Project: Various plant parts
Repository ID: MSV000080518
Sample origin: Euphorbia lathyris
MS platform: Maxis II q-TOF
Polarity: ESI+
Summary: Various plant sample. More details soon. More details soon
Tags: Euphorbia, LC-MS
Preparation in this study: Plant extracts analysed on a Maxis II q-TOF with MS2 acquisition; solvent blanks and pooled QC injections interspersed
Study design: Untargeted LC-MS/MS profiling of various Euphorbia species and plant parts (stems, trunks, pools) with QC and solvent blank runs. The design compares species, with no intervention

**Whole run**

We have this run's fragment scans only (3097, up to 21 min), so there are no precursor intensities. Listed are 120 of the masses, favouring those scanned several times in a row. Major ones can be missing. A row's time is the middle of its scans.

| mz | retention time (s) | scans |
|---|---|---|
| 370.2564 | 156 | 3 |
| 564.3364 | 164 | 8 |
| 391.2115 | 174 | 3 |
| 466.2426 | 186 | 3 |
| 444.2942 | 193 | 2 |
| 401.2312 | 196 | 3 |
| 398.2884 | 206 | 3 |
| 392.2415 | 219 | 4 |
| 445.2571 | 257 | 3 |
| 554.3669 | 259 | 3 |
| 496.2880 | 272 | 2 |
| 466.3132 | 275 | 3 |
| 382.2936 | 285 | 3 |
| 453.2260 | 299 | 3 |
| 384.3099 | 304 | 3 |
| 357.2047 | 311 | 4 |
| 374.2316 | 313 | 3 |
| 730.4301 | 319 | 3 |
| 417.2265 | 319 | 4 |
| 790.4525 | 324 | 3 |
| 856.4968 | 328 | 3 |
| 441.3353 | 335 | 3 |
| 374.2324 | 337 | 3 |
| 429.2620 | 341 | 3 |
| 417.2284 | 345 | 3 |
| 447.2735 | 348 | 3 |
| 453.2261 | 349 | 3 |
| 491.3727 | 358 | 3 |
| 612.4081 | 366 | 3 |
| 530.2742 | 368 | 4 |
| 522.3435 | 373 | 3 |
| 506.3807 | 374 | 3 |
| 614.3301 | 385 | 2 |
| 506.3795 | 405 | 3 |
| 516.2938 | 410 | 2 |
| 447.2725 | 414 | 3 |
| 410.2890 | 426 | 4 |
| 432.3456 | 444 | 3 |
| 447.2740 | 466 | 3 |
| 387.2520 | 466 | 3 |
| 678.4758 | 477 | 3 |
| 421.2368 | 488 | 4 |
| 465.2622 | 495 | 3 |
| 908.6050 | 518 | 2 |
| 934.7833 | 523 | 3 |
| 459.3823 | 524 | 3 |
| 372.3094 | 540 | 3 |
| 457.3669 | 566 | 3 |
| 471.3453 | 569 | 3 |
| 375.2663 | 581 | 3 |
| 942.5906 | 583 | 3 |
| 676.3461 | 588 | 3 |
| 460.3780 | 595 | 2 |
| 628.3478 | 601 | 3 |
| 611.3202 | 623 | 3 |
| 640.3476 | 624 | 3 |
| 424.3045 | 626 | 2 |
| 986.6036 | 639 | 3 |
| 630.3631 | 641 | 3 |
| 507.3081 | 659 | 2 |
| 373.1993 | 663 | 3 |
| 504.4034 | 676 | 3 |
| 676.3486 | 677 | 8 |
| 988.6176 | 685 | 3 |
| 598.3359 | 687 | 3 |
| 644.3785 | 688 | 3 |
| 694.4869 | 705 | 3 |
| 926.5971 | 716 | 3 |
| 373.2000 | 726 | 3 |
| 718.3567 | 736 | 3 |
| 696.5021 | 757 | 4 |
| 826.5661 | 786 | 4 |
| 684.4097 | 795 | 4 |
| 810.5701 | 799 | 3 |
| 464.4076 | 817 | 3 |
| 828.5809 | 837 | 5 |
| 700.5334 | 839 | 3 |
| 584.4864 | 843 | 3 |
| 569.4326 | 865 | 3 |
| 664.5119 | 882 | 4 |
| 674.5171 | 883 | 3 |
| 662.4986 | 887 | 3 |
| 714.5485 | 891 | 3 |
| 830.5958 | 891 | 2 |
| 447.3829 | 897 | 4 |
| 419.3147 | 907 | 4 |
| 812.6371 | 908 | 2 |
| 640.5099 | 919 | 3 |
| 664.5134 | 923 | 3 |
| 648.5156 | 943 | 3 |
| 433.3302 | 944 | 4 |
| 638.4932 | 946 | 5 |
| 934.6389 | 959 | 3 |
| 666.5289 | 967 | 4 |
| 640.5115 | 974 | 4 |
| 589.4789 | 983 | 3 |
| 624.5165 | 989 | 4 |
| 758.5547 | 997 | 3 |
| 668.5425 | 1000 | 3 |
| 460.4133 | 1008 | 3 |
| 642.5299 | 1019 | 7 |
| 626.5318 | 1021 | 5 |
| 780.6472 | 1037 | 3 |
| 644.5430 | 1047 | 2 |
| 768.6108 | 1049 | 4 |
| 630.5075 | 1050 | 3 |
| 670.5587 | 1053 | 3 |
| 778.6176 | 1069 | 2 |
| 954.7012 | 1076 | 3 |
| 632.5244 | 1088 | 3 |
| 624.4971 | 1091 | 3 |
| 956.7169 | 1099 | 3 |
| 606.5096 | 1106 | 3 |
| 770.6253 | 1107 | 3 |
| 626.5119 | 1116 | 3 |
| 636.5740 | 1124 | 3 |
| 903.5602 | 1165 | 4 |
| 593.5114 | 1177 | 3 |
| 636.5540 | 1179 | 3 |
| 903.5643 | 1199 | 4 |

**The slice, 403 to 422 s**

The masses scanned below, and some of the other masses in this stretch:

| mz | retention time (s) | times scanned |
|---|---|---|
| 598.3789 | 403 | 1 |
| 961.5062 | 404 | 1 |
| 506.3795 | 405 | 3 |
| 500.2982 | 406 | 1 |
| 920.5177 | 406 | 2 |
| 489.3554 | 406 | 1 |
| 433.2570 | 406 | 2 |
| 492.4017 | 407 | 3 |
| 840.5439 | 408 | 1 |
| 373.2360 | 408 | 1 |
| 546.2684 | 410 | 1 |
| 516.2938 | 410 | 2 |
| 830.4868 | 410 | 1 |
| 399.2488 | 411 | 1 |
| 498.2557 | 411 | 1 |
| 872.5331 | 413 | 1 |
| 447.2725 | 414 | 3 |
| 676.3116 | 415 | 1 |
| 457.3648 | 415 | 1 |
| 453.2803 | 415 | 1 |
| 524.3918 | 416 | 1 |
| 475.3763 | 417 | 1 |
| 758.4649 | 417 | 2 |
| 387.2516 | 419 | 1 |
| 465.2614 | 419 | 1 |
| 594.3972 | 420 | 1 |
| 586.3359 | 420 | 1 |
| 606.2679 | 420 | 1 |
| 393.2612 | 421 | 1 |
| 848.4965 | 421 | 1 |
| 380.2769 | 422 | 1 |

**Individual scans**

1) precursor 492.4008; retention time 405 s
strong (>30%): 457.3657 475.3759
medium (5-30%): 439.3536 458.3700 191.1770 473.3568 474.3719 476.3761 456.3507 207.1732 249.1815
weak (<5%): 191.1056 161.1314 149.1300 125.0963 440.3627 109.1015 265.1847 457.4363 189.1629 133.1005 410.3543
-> C30H54NO4+; most likely C30H50O4 as [M+NH4]+. No structure assigned. Estimated probability 0.95.

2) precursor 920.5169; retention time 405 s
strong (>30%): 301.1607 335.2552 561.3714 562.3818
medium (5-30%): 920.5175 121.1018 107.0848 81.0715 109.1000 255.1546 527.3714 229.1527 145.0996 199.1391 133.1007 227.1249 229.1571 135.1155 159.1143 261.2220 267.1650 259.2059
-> Fragments with one fitting formula: 145.0996 C11H13+, 135.1155 C10H15+, 109.1000 C8H13+, 107.0848 C8H11+.

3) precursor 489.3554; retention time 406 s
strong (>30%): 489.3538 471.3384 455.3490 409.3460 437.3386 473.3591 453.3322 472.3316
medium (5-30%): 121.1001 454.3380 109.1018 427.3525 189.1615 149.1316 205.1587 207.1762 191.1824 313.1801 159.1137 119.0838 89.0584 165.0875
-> Precursor loses 2 H2O to 453.3322. C30H49O5+; most likely C30H48O5 as [M+H]+. No structure assigned.

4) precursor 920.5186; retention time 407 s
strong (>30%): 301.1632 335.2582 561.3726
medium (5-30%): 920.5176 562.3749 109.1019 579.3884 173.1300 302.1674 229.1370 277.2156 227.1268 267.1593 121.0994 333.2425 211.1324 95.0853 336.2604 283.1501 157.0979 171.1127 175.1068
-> Fragments with one fitting formula: 95.0853 C7H11+.

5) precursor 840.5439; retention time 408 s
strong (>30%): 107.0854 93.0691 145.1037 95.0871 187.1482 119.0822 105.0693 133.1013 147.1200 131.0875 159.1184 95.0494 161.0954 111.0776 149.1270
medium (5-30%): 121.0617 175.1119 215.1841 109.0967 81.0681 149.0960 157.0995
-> Tentative composition C45H78NO13+. Much of the strong signal is not assigned to this ion.

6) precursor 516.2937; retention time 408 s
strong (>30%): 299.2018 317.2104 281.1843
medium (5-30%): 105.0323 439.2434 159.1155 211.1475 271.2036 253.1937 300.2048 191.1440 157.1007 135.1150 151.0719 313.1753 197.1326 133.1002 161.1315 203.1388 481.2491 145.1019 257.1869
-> Assigned ions: 439.2434 C27H35O5+, 317.2104 C20H29O3+, 271.2036 C19H27O+, 211.1475 C16H19+, 159.1155 C12H15+, 105.0323 C7H5O+. C29H42NO7+; most likely C29H38O7 as [M+NH4]+. No structure assigned. Estimated probability 0.79.
Structure candidates for C29H38O7 [M+NH4]+, most likely first:
  CC(=O)OC12CC(C)C(OC(=O)c3ccccc3)C1C=C(C)C(O)CC(=O)C(C)(C)C=CC(C)C2O 0.10
  other 0.90

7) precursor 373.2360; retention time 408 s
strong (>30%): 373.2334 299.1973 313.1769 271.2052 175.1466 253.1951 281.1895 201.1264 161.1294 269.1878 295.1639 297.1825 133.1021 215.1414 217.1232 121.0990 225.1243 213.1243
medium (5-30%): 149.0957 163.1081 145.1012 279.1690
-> Fragments: 313.1769 C20H25O3+, 299.1973 C20H27O2+, 271.2052 C19H27O+, 175.1466 C13H19+. Tentative composition C23H33O4+. Estimated probability 0.88.

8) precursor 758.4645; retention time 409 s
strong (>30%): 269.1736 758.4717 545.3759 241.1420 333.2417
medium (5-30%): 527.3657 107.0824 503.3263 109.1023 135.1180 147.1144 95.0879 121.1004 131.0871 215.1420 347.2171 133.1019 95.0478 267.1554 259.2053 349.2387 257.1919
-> Unknown.

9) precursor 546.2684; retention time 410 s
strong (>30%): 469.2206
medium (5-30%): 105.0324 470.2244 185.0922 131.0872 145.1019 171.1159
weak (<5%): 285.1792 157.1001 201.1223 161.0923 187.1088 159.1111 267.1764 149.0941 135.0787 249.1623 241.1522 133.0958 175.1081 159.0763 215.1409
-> Fragments: 469.2206 C27H33O7+, 171.1159 C13H15+, 157.1001 C12H13+, 105.0324 C7H5O+. Tentative composition C29H40NO9+. Estimated probability 0.54.

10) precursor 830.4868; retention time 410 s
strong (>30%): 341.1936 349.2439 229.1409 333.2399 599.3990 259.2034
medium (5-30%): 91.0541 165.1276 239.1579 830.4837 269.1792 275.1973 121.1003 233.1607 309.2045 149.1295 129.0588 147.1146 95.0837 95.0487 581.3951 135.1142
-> Fragments with one fitting formula: 91.0541 C7H7+.

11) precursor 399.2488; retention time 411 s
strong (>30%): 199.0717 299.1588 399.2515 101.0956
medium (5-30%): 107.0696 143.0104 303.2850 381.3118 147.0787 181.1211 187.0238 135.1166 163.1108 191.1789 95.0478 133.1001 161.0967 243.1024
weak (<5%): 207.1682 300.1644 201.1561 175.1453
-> Assigned ions: 299.1588 C12H28O6P+, 199.0717 C6H16O5P+, 143.0104 C2H8O5P+, 101.0956 C6H13O+. [M+H]+ of C18H39O7P. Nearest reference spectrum Tri(butoxyethyl)phosphate, CCCCOCCOP(=O)(OCCOCCCC)OCCOCCCC; the fit is partial, so an isomer is as likely. (Organic acids and derivatives > Organic phosphoric acids and derivatives)

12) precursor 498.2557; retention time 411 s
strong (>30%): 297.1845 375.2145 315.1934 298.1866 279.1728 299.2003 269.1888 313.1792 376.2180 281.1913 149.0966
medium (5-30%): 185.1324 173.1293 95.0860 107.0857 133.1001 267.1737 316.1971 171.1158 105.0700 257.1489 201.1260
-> Fragments with one fitting formula: 171.1158 C13H15+, 107.0857 C8H11+, 105.0700 C8H9+, 95.0860 C7H11+.

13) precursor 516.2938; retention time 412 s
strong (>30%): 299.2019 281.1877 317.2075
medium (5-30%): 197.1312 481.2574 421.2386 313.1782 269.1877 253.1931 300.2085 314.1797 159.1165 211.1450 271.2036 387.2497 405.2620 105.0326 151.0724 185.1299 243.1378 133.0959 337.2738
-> Precursor loses H2O + NH3 to 481.2574, C5H7NO3 to 387.2497. Peaks explained: 317.2075 C20H29O3+, 281.1877 C20H25O+, 197.1312 C15H17+. C29H42NO7+; most likely C29H38O7 as [M+NH4]+. No structure assigned. Estimated probability 0.74.
Structure candidates for C29H38O7 [M+NH4]+, most likely first:
  CC(=O)OC12CC(C)C(OC(=O)c3ccccc3)C1C=C(C)C(O)CC(=O)C(C)(C)C=CC(C)C2O 0.07
  CC(=O)OC1C(C)C=CC(C)(C)C(=O)CC(O)C(C)=CC2C(OC(=O)c3ccccc3)C(C)CC21O 0.06
  other 0.87

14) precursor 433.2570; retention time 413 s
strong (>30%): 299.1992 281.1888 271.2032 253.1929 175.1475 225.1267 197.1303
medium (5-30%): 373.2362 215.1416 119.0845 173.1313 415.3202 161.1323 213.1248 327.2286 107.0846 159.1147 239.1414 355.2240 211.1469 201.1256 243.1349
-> Assigned product ions: 299.1992 C20H27O2+, 281.1888 C20H25O+, 271.2032 C19H27O+. The ion is C25H37O6+. Estimated probability 1.00. Likely class: Prenol lipids.

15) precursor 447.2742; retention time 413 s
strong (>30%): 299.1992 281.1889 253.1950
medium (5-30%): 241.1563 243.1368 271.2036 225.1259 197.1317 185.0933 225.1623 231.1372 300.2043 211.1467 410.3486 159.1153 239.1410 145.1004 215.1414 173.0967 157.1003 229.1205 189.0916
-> C26H39O6+; most likely C26H38O6 as [M+H]+. No structure assigned. Estimated probability 0.85. Likely class: Prenol lipids.

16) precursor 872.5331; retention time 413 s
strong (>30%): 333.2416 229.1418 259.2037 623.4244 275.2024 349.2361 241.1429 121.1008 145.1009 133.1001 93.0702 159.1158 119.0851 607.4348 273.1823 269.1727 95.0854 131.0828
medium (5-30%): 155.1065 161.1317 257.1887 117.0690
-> Fragments with one fitting formula: 159.1158 C12H15+, 145.1009 C11H13+, 119.0851 C9H11+, 95.0854 C7H11+, 93.0702 C7H9+.

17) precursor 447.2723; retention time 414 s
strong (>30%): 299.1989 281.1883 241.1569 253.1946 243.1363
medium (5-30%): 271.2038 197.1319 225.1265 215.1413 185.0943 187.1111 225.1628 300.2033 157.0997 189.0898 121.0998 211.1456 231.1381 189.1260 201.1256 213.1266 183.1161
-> C26H39O6+; most likely C26H38O6 as [M+H]+. No structure assigned. Estimated probability 0.85. Likely class: Prenol lipids.

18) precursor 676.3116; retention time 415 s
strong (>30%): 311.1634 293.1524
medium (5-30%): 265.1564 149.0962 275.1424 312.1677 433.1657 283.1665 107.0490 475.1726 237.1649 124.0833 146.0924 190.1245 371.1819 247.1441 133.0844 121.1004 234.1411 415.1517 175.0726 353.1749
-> Fragments with one fitting formula: 149.0962 C10H13O+, 107.0490 C7H7O+.

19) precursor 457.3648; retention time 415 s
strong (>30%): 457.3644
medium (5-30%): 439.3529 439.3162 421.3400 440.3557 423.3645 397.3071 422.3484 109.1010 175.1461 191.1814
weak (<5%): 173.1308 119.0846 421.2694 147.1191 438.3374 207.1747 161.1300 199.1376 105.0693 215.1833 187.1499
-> Precursor loses H2O to 439.3529. Assigned ions: 439.3529 C30H47O2+, 397.3071 C27H41O2+, 109.1010 C8H13+. The ion is C30H49O3+.

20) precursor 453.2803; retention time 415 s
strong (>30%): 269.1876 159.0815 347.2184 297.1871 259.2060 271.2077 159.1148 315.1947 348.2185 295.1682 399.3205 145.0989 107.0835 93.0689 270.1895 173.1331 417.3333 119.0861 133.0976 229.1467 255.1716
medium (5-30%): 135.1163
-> Fragments with one fitting formula: 135.1163 C10H15+, 93.0689 C7H9+.

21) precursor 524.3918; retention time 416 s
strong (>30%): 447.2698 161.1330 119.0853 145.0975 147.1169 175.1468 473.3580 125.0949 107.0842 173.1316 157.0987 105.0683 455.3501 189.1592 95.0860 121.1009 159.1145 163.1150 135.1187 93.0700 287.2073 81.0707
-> The ion is C30H54NO6+. This scan alone may not settle the call.

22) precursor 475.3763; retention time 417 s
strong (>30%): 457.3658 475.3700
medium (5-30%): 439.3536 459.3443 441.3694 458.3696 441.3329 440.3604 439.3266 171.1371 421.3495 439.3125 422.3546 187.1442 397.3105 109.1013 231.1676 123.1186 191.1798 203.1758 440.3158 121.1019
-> The ion is C30H51O4+. Estimated probability 0.98.

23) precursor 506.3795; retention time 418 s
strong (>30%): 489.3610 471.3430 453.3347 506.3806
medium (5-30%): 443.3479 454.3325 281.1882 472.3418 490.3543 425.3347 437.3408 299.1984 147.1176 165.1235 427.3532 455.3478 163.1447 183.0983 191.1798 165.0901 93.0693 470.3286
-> This mass peaks at the same time as that of scan 3, and together they fit one molecule, C30H48O5, as [M+H]+ there and [M+NH4]+ here. The ion is then C30H52NO5+.

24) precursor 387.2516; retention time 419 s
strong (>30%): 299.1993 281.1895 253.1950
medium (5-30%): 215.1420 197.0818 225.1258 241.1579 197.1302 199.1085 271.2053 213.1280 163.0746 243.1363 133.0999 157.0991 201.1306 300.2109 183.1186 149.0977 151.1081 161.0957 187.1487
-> The ion is C24H35O4+. Estimated probability 0.96.

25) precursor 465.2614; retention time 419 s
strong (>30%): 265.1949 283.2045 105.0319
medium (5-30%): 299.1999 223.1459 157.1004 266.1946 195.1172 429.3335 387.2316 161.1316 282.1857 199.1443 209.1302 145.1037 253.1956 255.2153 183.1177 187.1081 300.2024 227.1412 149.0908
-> Tentative composition C29H37O5+. Estimated probability 0.79.

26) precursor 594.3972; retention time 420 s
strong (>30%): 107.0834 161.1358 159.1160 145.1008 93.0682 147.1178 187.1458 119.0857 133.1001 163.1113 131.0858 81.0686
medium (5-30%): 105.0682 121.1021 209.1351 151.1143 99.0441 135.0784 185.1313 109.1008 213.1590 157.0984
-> Peaks explained: 163.1113 C11H15O+, 159.1160 C12H15+, 145.1008 C11H13+, 119.0857 C9H11+. Tentative composition C33H56NO8+. Much of the strong signal is not assigned to this ion.

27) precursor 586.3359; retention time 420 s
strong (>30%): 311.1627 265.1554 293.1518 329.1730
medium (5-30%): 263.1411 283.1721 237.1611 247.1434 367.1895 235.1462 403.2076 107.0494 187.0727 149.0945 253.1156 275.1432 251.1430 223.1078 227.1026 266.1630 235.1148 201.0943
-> Tentative composition C33H48NO8+. Estimated probability 0.54.

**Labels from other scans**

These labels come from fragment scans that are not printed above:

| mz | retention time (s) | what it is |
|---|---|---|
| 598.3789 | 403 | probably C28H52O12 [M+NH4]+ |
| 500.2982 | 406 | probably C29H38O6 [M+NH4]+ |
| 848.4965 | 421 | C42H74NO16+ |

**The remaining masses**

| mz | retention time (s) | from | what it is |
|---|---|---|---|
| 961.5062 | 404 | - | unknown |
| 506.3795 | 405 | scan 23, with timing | probably [M+NH4]+ of the molecule that gives 489.3554 (C30H48O5) |
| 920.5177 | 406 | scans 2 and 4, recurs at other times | unknown (perhaps background, or a peak's tail) |
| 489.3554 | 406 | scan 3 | probably C30H48O5 [M+H]+ |
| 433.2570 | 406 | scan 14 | C25H37O6+ |
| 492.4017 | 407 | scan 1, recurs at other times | probably C30H50O4 [M+NH4]+ (perhaps background, or a peak's tail) |
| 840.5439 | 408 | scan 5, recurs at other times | tentatively C45H78NO13+ (the spectrum may be mixed) (perhaps background, or a peak's tail) |
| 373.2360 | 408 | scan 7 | tentatively C23H33O4+ |
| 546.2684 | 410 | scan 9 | tentatively C29H40NO9+ |
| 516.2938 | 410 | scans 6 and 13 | probably C29H38O7 [M+NH4]+ |
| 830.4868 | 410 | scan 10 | unknown |
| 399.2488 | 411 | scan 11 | tentatively Tri(butoxyethyl)phosphate or an isomer, C18H39O7P [M+H]+, usually a lab contaminant |
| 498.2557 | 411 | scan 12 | unknown |
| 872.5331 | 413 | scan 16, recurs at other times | unknown (perhaps background, or a peak's tail) |
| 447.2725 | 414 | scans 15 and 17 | probably C26H38O6 [M+H]+ |
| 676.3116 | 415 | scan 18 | unknown |
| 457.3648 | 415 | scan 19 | probably C30H49O3+ |
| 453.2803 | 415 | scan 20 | unknown |
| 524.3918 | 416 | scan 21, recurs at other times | probably C30H54NO6+ (perhaps background, or a peak's tail) |
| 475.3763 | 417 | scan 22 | C30H51O4+ |
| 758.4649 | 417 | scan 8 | unknown |
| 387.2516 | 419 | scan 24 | C24H35O4+ |
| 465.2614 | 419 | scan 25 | tentatively C29H37O5+ |
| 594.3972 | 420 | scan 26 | tentatively C33H56NO8+ (the spectrum may be mixed) |
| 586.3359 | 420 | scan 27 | tentatively C33H48NO8+ |
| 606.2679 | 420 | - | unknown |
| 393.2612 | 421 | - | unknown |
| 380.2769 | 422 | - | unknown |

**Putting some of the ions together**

- At 406 s, 2 masses probably come from one molecule, C30H48O5: 489.3554 [M+H]+ and 506.3795 [M+NH4]+.